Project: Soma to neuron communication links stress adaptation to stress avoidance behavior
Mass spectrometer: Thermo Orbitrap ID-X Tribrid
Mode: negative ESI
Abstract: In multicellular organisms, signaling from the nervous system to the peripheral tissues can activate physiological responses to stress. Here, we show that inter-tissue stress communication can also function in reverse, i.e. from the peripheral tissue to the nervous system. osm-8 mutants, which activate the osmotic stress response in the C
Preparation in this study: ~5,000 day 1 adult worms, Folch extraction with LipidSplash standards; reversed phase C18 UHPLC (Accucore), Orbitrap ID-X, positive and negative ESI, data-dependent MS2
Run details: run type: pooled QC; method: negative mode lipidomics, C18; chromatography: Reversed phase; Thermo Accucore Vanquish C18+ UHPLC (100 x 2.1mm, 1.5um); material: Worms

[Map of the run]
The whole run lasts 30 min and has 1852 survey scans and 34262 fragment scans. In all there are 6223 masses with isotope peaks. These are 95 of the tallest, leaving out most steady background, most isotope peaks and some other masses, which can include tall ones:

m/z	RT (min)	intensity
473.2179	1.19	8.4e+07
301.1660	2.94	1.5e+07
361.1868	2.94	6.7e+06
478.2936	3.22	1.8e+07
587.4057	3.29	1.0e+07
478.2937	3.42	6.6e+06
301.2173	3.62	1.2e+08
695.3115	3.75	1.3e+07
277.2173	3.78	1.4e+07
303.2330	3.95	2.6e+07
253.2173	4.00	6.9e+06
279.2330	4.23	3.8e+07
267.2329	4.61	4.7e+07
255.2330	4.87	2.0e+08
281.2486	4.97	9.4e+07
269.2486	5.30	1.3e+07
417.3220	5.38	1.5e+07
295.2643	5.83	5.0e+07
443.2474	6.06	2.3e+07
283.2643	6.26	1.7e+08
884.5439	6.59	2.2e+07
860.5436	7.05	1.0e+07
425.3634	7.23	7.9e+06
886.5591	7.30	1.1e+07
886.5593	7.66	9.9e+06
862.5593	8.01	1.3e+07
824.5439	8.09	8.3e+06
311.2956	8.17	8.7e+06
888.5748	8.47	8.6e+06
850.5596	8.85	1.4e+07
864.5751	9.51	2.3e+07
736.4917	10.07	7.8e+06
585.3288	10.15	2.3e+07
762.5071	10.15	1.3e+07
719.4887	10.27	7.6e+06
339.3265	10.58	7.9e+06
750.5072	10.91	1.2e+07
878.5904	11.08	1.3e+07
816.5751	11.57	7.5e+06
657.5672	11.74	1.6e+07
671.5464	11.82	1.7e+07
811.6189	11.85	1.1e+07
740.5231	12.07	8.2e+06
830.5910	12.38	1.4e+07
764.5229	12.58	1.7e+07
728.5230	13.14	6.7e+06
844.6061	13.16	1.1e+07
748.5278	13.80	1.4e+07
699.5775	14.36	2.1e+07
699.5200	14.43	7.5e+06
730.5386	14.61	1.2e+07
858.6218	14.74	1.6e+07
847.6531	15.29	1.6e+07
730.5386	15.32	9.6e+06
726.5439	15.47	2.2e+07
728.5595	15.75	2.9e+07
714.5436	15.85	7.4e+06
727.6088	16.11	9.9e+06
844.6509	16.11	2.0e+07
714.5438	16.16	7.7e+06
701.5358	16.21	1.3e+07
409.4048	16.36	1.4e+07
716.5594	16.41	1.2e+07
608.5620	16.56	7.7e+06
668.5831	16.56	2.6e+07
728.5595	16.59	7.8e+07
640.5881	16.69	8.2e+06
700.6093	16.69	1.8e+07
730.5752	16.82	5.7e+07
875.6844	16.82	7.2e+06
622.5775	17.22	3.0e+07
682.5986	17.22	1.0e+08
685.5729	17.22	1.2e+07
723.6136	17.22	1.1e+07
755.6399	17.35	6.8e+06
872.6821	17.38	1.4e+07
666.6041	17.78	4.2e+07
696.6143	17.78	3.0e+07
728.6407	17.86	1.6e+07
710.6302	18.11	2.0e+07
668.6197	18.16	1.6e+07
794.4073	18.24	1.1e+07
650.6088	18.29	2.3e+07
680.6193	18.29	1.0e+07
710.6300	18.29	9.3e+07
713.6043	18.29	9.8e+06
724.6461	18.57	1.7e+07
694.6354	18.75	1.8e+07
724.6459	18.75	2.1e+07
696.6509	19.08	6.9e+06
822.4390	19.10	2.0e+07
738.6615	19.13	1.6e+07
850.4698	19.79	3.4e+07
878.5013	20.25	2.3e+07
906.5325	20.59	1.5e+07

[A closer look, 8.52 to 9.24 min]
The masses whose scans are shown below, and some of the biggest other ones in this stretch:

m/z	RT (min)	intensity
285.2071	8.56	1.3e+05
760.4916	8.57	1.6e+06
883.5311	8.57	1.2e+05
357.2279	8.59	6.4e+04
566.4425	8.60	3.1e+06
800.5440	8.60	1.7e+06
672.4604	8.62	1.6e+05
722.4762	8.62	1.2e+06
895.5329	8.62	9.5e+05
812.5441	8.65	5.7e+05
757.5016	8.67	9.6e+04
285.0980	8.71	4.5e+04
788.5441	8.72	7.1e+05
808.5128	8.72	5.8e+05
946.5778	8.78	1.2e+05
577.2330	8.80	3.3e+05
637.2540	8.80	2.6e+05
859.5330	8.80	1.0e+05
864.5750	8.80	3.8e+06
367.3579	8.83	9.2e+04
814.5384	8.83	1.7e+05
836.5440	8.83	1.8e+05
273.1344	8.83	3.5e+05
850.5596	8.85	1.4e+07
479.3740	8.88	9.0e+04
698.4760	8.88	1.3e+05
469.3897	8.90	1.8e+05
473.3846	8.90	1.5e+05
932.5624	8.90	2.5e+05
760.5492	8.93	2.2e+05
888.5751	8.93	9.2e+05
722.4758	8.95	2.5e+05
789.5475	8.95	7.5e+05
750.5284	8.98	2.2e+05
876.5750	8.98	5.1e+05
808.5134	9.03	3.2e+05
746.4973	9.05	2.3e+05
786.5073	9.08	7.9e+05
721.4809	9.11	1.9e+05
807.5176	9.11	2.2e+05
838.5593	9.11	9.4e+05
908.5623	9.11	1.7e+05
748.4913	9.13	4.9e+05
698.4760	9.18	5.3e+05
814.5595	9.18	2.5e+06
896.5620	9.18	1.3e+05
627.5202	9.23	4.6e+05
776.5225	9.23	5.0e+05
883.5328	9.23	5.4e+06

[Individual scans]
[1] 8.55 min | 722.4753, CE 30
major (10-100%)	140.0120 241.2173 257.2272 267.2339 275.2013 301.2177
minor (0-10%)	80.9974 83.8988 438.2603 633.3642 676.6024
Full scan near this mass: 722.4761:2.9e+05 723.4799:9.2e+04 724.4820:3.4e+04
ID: PE 15:0_20:5, C40H70NO8P, [M-H]-; phosphatidylethanolamine by its class-specific fragments.
Peak assignments: 80.9974 C4HO2- | 140.0120 C2H7NO4P- | 241.2173 C15H29O2- | 257.2272 C19H29- | 267.2339 C17H31O2- | 275.2013 C18H27O2- | 301.2177 C20H29O2-

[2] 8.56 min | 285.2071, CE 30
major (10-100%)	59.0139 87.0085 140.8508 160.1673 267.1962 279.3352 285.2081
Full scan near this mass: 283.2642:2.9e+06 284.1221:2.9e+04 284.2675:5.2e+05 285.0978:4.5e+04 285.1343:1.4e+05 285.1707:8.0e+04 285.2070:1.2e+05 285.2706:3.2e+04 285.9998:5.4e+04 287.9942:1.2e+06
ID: The ion is C16H29O4-. Confidence 1.00.
Peak assignments: 59.0139 C2H3O2- | 87.0085 C3H3O3- (C13H26O lost) | 267.1962 C16H27O3- (H2O lost) | 285.2081 C16H29O4- precursor

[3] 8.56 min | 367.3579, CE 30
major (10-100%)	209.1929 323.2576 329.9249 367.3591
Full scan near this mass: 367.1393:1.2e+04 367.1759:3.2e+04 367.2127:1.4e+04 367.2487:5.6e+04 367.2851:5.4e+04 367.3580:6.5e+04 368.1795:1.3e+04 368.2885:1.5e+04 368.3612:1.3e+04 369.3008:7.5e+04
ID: Ion formula probably C24H47O2-. The spectrum may be mixed.

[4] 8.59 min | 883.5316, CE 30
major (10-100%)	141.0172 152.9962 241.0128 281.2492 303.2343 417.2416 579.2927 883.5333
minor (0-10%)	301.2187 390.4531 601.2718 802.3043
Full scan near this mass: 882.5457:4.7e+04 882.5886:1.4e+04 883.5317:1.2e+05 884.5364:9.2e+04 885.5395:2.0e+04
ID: PI 18:1_20:4, C47H81O13P, [M-H]-; phosphatidylinositol by its class-specific fragments. Chain lengths come from the fragments; sn-positions and double-bond positions are open.
Peak assignments: 152.9962 C3H6O5P- | 241.0128 C6H10O8P- | 281.2492 C18H33O2- | 417.2416 C21H38O6P- | 579.2927 C27H48O11P- | 883.5333 C47H80O13P- precursor

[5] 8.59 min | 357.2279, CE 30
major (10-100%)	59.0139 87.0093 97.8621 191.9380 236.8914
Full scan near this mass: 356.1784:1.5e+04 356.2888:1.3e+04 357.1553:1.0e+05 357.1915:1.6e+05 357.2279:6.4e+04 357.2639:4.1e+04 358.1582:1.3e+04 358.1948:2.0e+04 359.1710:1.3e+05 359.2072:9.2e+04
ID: The ion is C19H33O6-. Confidence 0.93.
Peak assignments: 59.0139 C2H3O2- | 87.0093 C3H3O3-

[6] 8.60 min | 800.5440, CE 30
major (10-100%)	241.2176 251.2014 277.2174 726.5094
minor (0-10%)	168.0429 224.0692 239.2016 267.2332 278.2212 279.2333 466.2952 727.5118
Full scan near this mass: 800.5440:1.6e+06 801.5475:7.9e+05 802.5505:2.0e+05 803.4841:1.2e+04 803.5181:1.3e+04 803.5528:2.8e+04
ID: phosphatidylcholine; PC 15:0_18:3; C41H76NO8P; [M+CH3COO]-. Double-bond positions are not determined.
Peak assignments: 241.2176 C15H29O2- | 251.2014 C16H27O2- | 267.2332 C17H31O2- | 277.2174 C18H29O2- | 279.2333 C18H31O2- | 466.2952 C22H45NO7P- | 726.5094 C40H73NO8P- (C3H6O2 lost)

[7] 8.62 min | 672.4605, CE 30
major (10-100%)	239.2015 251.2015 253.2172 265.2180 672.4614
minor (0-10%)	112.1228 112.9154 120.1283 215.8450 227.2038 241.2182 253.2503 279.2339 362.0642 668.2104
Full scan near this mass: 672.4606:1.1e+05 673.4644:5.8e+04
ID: C36H67NO8P-; most likely C36H68NO8P as [M-H]-. No structure assigned. Confidence 0.97.
Peak assignments: 239.2015 C15H27O2- | 241.2182 C15H29O2- | 251.2015 C16H27O2- | 253.2172 C16H29O2- | 265.2180 C17H29O2- | 279.2339 C18H31O2- | 672.4614 C36H67NO8P- precursor

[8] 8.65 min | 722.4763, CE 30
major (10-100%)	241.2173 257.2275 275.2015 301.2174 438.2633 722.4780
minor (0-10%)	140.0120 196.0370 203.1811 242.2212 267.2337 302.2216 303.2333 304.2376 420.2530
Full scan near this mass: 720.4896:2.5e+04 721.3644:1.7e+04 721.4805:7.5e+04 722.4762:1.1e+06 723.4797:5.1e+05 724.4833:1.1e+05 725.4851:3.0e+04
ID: Fragments are those of a phosphatidylethanolamine. Mass fits PE 15:0_20:5, C40H70NO8P, as [M-H]-.
Peak assignments: 140.0120 C2H7NO4P- | 196.0370 C5H11NO5P- | 203.1811 C15H23- | 241.2173 C15H29O2- | 257.2275 C19H29- | 267.2337 C17H31O2- | 275.2015 C18H27O2- | 301.2174 C20H29O2- | 438.2633 C20H41NO7P- | 722.4780 C40H69NO8P- precursor

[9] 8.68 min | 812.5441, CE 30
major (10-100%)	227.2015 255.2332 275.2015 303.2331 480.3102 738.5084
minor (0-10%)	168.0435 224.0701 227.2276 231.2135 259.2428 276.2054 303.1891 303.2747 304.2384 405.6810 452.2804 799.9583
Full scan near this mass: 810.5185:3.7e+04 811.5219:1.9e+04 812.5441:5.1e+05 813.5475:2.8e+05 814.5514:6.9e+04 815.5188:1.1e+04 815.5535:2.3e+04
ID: Lipid: PC 34:4 (C42H76NO8P, [M+CH3COO]-). Only the total of carbons and double bonds is known.
Peak assignments: 168.0435 C4H11NO4P- | 224.0701 C7H15NO5P- | 227.2015 C14H27O2- | 255.2332 C16H31O2- | 259.2428 C19H31- | 275.2015 C18H27O2- | 303.2331 C20H31O2- | 480.3102 C23H47NO7P- | 738.5084 C41H73NO8P- (C3H6O2 lost)

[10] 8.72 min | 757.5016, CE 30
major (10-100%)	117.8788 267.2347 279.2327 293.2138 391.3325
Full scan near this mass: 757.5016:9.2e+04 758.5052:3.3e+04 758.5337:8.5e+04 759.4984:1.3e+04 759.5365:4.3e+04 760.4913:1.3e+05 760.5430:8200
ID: The ion is C41H74O10P-. This scan alone may not settle the call.

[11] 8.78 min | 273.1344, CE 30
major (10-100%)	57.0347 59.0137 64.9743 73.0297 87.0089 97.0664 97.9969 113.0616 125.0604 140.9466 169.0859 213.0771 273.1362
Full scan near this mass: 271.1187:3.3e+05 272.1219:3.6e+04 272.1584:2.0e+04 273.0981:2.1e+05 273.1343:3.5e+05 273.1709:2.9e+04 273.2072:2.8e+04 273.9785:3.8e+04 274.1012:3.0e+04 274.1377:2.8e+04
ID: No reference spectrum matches. Tentative formulas, best first: C13H21O6-, score 0.81. The first would be C13H22O6 as [M-H]-. If C13H21O6-: assigned ions: 213.0771 C10H13O5-, 125.0604 C7H9O2-, 113.0616 C6H9O2-, 97.0664 C6H9O-, 87.0089 C3H3O3-, 73.0297 C3H5O2-, 59.0137 C2H3O2-, 57.0347 C3H5O-.

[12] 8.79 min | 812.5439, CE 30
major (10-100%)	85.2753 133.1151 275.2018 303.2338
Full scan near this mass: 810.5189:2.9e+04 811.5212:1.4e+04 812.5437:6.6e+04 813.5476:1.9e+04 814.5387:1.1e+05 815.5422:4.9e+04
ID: Ion formula probably C44H79NO10P-.
Peak assignments: 275.2018 C18H27O2- | 303.2338 C20H31O2-

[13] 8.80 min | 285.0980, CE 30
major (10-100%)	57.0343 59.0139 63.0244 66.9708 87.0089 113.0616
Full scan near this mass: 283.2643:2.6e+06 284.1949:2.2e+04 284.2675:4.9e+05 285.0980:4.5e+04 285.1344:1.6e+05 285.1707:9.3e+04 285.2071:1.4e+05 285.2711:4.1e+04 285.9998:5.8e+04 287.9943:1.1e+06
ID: Ion formula probably C13H17O7-. This ion alone may not settle the call. Confidence 0.74. The spectrum may be mixed.
Peak assignments: 57.0343 C3H5O- | 59.0139 C2H3O2- | 63.0244 C5H3- | 87.0089 C3H3O3- (C10H14O4 lost) | 113.0616 C6H9O2- (C7H8O5 lost)

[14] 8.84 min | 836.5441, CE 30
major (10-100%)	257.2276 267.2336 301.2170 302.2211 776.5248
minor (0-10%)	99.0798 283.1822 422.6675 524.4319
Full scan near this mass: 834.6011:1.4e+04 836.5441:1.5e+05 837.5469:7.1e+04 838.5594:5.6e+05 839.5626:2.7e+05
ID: Level 3: PC 17:1_20:5 | C45H78NO8P | [M+HCOO]-. Double-bond positions are not determined.
Peak assignments: 257.2276 C19H29- | 267.2336 C17H31O2- | 301.2170 C20H29O2- | 524.4319 C31H58NO5- | 776.5248 C44H75NO8P- (C2H4O2 lost)

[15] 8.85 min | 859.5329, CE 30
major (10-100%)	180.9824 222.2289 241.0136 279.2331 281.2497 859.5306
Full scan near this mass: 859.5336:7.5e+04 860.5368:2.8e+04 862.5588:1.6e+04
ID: C45H80O13P-; most likely C45H81O13P as [M-H]-. No structure assigned. Confidence 0.93. Likely class: Glycerophospholipids.
Peak assignments: 279.2331 C18H31O2- | 859.5306 C45H80O13P- precursor

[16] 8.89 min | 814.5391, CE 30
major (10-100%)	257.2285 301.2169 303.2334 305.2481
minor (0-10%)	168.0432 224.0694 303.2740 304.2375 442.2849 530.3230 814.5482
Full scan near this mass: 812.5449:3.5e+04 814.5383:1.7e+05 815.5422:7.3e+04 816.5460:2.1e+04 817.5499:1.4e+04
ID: C47H77NO8P-; most likely C47H78NO8P as [M-H]-. No structure assigned. Confidence 1.00.
Peak assignments: 168.0432 C4H11NO4P- | 224.0694 C7H15NO5P- | 301.2169 C20H29O2- | 303.2334 C20H31O2- | 305.2481 C20H33O2- | 814.5482 C47H77NO8P- precursor
Structure candidates for C47H78NO8P [M-H]-, most likely first: 44% CCC=CCC=CCC=CCC=CCC=CCCCC(=O)OC(COC(=O)CCCCCCC=CCC=CCC=CCCCCC)COP(=O)(O)OCCN(C)C | 56% none of these

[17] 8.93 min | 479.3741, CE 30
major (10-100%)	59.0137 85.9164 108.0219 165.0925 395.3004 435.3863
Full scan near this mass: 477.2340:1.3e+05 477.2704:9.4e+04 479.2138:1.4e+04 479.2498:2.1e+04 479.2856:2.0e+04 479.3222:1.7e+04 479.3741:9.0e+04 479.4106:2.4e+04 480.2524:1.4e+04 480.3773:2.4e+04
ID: C29H51O5-; most likely C29H52O5 as [M-H]-. No structure assigned. Confidence 0.96.
Peak assignments: 59.0137 C2H3O2- | 108.0219 C6H4O2-• | 165.0925 C10H13O2-

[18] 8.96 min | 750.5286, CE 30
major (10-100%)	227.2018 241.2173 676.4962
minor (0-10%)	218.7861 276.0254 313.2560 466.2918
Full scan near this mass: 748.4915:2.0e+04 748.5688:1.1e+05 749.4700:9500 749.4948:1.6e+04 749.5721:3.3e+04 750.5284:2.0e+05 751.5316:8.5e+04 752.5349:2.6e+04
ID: Lipid: PC 14:0_15:0 (C37H74NO8P, [M+CH3COO]-).
Peak assignments: 227.2018 C14H27O2- | 241.2173 C15H29O2-

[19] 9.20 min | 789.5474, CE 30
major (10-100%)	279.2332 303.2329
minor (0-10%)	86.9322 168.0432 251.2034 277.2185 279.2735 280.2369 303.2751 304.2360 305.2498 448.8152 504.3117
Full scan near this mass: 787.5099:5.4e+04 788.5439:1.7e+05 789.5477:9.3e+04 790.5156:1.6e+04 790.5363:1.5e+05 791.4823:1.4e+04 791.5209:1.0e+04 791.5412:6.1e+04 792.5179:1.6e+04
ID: The ion is C42H79NO10P-. The selected precursor is its M+1 isotope peak. Confidence 0.97.

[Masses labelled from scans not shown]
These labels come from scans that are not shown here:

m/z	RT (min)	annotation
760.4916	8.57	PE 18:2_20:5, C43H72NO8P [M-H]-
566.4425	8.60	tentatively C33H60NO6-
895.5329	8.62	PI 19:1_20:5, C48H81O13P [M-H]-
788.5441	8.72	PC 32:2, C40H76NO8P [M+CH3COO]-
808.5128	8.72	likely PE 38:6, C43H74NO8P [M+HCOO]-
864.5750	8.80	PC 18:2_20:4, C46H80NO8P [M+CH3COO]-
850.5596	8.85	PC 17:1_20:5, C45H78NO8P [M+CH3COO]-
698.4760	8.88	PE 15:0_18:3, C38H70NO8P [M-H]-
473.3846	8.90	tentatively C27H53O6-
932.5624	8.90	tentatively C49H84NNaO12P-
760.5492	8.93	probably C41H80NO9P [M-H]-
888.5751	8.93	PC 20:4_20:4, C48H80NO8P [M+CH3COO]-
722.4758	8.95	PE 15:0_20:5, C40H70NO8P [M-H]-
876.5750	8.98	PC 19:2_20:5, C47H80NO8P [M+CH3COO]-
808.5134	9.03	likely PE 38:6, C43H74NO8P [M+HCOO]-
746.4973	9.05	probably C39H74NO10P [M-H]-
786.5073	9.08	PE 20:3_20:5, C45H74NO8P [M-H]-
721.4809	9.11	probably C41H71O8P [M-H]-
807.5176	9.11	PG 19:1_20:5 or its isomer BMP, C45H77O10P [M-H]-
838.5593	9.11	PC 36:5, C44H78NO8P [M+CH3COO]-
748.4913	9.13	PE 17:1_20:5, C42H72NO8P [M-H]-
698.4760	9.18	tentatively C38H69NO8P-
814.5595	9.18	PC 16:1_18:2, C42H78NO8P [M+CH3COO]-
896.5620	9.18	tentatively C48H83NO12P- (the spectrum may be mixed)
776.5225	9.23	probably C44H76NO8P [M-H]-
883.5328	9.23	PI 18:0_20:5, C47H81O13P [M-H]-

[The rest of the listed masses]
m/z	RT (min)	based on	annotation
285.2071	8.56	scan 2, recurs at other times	C16H29O4- (perhaps background, or a peak's tail)
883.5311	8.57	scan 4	PI 18:1_20:4, C47H81O13P [M-H]-
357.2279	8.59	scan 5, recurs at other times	C19H33O6- (perhaps background, or a peak's tail)
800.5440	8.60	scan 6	PC 15:0_18:3, C41H76NO8P [M+CH3COO]-
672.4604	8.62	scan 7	probably C36H68NO8P [M-H]-
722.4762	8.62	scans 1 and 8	PE 15:0_20:5, C40H70NO8P [M-H]-
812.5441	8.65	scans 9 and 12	PC 34:4, C42H76NO8P [M+CH3COO]-
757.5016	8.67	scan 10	probably C41H74O10P-
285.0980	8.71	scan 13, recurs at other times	tentatively C13H17O7- (the spectrum may be mixed) (perhaps background, or a peak's tail)
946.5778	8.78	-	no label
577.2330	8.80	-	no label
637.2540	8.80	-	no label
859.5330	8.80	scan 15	probably C45H81O13P [M-H]-
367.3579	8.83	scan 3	tentatively C24H47O2- (the spectrum may be mixed)
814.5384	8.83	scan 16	probably C47H78NO8P [M-H]-
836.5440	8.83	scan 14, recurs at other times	PC 17:1_20:5, C45H78NO8P [M+HCOO]- (perhaps background, or a peak's tail)
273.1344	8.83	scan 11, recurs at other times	no label (perhaps background, or a peak's tail)
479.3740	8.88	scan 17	probably C29H52O5 [M-H]-
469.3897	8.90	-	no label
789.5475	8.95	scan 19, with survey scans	probably an isotope peak of 788.5442
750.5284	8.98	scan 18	PC 14:0_15:0, C37H74NO8P [M+CH3COO]-
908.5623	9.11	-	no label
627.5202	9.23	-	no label